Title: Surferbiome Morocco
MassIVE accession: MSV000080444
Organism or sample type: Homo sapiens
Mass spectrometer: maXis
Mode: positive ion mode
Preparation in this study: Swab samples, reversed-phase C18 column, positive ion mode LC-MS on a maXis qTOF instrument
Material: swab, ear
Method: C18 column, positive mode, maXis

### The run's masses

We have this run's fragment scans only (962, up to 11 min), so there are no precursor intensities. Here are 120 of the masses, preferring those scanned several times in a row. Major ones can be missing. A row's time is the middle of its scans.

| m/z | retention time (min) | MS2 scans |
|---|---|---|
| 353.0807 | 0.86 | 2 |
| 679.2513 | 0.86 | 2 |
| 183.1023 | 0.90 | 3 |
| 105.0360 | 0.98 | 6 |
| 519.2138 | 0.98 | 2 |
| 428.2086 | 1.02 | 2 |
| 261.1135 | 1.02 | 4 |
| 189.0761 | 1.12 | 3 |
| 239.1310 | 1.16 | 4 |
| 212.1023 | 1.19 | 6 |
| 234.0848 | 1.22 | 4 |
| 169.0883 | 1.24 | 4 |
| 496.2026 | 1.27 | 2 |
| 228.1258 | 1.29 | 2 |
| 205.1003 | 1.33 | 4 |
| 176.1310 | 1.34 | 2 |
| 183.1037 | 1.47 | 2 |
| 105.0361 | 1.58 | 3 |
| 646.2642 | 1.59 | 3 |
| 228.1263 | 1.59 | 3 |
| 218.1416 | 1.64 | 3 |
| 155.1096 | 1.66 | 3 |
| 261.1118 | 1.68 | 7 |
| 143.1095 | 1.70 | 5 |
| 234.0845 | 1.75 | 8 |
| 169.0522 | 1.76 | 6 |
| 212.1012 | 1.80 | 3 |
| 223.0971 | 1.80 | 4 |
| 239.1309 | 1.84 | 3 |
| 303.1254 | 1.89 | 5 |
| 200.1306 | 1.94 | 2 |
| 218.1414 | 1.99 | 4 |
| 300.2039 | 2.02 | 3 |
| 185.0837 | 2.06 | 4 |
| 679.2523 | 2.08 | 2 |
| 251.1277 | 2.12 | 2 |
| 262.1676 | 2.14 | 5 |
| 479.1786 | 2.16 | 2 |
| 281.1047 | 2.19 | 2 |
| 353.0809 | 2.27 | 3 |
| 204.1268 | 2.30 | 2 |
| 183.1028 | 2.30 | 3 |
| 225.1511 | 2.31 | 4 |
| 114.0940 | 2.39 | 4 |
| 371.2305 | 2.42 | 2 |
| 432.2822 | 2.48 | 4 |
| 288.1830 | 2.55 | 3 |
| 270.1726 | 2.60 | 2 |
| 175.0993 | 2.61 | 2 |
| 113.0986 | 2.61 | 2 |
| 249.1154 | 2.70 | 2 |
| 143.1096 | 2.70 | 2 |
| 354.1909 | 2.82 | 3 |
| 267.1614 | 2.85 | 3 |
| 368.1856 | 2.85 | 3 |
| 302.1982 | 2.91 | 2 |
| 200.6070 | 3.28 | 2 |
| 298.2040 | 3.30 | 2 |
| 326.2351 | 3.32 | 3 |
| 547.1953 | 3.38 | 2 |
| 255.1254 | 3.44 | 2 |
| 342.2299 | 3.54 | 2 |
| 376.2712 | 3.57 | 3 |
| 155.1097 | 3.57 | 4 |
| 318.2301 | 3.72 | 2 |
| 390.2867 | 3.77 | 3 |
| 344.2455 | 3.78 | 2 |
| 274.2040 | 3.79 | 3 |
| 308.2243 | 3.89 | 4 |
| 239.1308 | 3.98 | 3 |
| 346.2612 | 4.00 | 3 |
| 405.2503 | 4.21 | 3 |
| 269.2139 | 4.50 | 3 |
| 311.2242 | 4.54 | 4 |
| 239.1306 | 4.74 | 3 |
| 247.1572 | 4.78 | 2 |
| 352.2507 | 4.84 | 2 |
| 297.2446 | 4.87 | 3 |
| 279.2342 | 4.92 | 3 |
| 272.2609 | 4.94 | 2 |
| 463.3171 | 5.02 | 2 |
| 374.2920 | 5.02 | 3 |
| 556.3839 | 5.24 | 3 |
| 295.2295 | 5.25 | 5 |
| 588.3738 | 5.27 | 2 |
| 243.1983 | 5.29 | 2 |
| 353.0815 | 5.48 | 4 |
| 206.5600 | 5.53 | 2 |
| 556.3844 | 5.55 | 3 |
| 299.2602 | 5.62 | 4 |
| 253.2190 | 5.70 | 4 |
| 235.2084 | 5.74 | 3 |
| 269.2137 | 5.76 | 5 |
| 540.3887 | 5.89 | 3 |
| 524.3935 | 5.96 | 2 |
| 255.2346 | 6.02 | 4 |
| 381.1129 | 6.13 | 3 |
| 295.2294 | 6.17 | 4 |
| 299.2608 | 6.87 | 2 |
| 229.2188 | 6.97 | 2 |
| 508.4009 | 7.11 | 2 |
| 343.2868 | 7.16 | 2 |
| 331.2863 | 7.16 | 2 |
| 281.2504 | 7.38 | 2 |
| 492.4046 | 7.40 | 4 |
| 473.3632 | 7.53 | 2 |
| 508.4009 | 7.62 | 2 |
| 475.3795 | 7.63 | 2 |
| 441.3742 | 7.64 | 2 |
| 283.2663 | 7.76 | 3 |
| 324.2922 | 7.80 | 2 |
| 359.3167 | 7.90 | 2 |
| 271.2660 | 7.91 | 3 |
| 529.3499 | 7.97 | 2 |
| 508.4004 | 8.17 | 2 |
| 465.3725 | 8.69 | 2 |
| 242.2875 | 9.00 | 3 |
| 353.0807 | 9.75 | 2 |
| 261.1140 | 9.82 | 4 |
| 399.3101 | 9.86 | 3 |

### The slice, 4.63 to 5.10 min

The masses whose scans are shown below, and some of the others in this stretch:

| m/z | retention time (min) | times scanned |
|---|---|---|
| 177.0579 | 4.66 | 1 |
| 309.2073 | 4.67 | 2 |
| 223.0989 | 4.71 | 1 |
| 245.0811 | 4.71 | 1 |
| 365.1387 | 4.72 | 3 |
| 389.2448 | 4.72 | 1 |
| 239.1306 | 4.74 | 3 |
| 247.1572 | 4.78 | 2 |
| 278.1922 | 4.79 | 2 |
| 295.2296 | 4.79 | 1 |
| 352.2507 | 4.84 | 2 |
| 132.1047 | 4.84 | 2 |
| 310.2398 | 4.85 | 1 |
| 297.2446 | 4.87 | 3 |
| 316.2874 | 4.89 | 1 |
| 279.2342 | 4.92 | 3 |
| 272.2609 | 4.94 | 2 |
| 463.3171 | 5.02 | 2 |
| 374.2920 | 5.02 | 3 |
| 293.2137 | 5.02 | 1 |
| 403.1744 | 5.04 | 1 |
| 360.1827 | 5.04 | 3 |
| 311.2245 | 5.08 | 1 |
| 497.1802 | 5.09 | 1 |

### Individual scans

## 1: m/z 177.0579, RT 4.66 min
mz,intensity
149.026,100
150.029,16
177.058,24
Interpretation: Composition C10H9O3+; not identified further. This scan alone may not settle the call.
Possible structures for C10H10O4 [M+H-H2O]+ (probability): Monoethyl phthalate, CCOC(=O)c1ccccc1C(=O)O (29%); not listed (71%)
Peak assignments: 149.026 = C8H5O3+; 177.058 = C10H9O3+ precursor

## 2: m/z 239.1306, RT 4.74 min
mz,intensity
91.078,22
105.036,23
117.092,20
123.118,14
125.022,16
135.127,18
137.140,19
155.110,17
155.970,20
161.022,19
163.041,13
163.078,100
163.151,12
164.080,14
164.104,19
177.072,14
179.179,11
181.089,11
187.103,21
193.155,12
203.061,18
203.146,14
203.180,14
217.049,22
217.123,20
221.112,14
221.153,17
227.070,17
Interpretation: Composition C13H19O4+; not identified further. This scan alone may not settle the call. Some main peaks are unassigned, so the spectrum may be mixed.

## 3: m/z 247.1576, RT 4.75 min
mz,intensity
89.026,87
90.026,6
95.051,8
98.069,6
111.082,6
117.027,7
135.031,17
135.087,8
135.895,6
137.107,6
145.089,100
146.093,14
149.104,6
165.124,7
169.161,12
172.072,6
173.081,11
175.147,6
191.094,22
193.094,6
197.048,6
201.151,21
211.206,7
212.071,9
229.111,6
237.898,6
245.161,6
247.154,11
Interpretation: Ion formula probably C12H23O5+. This scan alone may not settle the call.
Possible structures for C12H22O5 [M+H]+ (probability): dibutyl (s)-malate, CCCCOC(=O)CC(O)C(=O)OCCCC (14%); butyl 2-(2-butoxy-2-oxoethoxy)acetate, CCCCOC(=O)COCC(=O)OCCCC (13%); dibutan-2-yl 2-hydroxybutanedioate, CCC(C)OC(=O)CC(O)C(=O)OC(C)CC (3%); not listed (70%)
Peak assignments: 95.051 = C6H7O+; 111.082 = C7H11O+; 135.031 = C4H7O5+; 145.089 = C7H13O3+; 169.161 = C11H21O+; 173.081 = C8H13O4+; 191.094 = C8H15O5+; 201.151 = C11H21O3+; 247.154 = C12H23O5+ precursor

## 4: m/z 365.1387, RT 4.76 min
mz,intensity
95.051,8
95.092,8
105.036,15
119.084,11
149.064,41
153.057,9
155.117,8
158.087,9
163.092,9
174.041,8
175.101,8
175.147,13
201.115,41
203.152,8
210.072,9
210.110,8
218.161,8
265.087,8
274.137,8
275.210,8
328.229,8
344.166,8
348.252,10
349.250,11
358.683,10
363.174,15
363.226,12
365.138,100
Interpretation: Ion formula probably C20H22NaO5+. This ion alone may not settle the call.

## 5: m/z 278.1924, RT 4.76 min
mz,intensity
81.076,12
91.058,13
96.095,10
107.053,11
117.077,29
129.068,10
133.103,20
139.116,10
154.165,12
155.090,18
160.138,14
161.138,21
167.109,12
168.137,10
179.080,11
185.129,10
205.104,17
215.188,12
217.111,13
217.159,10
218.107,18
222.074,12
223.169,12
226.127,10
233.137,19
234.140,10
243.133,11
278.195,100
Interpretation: Ion formula probably C20H24N+. This scan alone may not settle the call. Some main peaks are unassigned, so the spectrum may be mixed.

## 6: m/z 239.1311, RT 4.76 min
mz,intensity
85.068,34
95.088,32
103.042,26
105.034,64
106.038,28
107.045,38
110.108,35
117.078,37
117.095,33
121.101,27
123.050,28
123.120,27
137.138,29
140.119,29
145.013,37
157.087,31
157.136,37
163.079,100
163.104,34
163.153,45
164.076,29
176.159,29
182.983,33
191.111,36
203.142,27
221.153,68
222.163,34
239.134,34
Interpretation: Composition C13H19O4+; not identified further. This scan alone may not settle the call. Some main peaks are unassigned, so the spectrum may be mixed.

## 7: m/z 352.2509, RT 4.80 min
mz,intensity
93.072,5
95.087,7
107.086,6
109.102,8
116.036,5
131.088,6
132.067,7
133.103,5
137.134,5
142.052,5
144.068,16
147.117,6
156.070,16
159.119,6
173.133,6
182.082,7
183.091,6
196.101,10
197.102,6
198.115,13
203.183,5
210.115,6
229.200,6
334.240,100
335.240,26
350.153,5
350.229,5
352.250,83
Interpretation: Ion formula probably C20H34NO4+.
Peak assignments: 93.072 = C7H9+; 95.087 = C7H11+; 107.086 = C8H11+; 109.102 = C8H13+; 116.036 = C4H6NO3+; 131.088 = C10H11+; 132.067 = C5H10NO3+; 133.103 = C10H13+; 137.134 = C10H17+; 142.052 = C6H8NO3+; 144.068 = C6H10NO3+; 147.117 = C11H15+; 159.119 = C12H15+; 173.133 = C13H17+; 182.082 = C9H12NO3+; 198.115 = C10H16NO3+; 203.183 = C15H23+; 210.115 = C11H16NO3+; 334.240 = C20H32NO3+; 352.250 = C20H34NO4+ precursor

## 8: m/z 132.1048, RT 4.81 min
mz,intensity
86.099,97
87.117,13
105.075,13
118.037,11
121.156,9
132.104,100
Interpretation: Precursor loses CH2O2 to 86.099.

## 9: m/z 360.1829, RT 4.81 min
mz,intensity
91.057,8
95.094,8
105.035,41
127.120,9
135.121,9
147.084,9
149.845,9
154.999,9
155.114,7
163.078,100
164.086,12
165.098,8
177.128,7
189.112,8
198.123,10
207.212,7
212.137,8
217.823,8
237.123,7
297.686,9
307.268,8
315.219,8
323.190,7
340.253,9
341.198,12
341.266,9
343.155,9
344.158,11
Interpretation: Ion formula probably C20H26NO5+.
Peak assignments: 105.035 = C7H5O+; 163.078 = C10H11O2+; 177.128 = C12H17O+; 189.112 = C9H17O4+; 343.155 = C20H23O5+

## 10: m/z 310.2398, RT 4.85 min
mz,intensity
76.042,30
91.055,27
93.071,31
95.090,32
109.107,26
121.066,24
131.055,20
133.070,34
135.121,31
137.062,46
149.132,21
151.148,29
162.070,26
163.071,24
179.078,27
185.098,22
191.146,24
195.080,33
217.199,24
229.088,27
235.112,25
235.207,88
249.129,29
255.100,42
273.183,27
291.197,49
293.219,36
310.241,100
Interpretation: Ion formula probably C18H32NO3+.

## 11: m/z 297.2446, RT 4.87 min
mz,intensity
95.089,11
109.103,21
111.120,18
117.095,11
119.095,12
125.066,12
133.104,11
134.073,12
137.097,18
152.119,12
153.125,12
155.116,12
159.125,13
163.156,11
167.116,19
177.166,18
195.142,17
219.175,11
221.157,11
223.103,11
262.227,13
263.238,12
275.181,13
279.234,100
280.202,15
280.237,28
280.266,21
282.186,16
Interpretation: Ion formula probably C18H33O3+. Some main peaks are unassigned, so the spectrum may be mixed.

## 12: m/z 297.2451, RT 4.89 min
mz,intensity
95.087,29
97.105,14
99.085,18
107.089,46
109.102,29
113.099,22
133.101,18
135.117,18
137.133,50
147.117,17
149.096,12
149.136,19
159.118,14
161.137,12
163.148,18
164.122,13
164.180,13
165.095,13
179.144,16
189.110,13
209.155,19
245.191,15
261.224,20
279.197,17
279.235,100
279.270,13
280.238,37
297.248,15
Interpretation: Composition C18H33O3+; not identified further.
Peak assignments: 95.087 = C7H11+; 109.102 = C8H13+; 133.101 = C10H13+; 135.117 = C10H15+; 137.133 = C10H17+; 147.117 = C11H15+; 149.096 = C10H13O+; 159.118 = C12H15+; 163.148 = C12H19+; 179.144 = C12H19O+; 209.155 = C13H21O2+; 245.191 = C17H25O+; 261.224 = C18H29O+; 279.235 = C18H31O2+; 297.248 = C18H33O3+ precursor

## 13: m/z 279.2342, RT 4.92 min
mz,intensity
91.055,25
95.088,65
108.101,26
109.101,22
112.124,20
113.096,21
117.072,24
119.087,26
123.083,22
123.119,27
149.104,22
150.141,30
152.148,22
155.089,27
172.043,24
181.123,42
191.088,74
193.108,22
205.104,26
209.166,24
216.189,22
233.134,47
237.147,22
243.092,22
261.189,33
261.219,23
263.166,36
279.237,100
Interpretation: Ion formula probably C18H31O2+.

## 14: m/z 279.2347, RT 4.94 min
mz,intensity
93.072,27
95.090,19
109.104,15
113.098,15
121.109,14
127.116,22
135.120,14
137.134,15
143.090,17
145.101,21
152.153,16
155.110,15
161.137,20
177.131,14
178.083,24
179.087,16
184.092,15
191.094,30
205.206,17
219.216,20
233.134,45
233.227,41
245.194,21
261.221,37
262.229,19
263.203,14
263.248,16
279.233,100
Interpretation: Ion formula probably C18H31O2+.

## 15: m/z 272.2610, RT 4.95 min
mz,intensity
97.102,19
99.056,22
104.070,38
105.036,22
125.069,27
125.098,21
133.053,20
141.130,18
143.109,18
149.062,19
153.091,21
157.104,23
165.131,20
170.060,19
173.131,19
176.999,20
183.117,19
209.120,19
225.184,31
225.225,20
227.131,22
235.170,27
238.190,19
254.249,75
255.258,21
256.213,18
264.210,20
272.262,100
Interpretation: Ion formula probably C16H34NO2+. Some main peaks are unassigned, so the spectrum may be mixed.

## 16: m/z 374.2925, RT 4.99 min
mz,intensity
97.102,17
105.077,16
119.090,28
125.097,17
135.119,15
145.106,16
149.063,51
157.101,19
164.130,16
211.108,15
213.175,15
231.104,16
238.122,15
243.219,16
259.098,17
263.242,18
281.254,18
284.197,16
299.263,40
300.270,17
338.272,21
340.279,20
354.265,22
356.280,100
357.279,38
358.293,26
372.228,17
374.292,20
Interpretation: Ion formula probably C20H40NO5+.

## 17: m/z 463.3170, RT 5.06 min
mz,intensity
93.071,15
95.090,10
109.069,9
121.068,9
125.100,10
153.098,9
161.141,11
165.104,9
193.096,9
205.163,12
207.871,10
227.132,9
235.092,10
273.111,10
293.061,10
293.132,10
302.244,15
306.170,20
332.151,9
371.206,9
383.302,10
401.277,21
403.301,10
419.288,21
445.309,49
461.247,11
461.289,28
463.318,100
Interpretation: Precursor loses H2O to 445.309. Low-mass fragments fit 161.141 C6H17N4O+, 93.071 C7H9+.

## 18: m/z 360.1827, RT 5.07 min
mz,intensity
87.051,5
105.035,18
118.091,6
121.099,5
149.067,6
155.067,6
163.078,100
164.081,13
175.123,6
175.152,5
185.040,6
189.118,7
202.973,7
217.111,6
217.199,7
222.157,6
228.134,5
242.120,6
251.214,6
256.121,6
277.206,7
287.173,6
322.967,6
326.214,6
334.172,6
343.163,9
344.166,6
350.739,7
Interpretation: Ion formula probably C20H26NO5+. This scan alone may not settle the call.
Peak assignments: 105.035 = C7H5O+; 163.078 = C10H11O2+; 217.111 = C10H17O5+; 242.120 = C15H16NO2+; 256.121 = C12H18NO5+

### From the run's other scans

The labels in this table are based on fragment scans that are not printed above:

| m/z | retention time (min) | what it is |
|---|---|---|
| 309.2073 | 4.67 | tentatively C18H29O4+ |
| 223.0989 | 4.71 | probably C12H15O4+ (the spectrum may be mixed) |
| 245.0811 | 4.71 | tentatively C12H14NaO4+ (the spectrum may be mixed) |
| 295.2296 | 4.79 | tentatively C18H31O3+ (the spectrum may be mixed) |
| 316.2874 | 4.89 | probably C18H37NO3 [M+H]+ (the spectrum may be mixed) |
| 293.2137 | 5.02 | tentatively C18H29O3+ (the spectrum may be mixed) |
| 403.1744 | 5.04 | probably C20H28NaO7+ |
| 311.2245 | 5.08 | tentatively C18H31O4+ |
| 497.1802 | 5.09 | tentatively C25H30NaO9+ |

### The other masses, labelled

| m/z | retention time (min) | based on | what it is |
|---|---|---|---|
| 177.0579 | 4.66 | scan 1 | probably C10H9O3+ |
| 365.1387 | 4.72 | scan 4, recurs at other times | tentatively C20H22NaO5+ (perhaps background, or a peak's tail) |
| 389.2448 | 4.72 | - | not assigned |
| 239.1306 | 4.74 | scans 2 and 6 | probably C13H19O4+ (the spectrum may be mixed) |
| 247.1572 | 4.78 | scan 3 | tentatively C12H23O5+ |
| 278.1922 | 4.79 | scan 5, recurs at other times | tentatively C20H24N+ (the spectrum may be mixed) (perhaps background, or a peak's tail) |
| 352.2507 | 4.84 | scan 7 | tentatively C20H34NO4+ |
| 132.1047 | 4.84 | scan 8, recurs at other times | not assigned (perhaps background, or a peak's tail) |
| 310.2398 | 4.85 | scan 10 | tentatively C18H32NO3+ |
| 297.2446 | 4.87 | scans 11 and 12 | tentatively C18H33O3+ (the spectrum may be mixed) |
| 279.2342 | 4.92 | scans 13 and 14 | tentatively C18H31O2+ |
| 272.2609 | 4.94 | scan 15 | tentatively C16H34NO2+ (the spectrum may be mixed) |
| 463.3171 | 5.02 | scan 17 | not assigned |
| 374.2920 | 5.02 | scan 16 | tentatively C20H40NO5+ |
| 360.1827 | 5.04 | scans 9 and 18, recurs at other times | tentatively C20H26NO5+ (perhaps background, or a peak's tail) |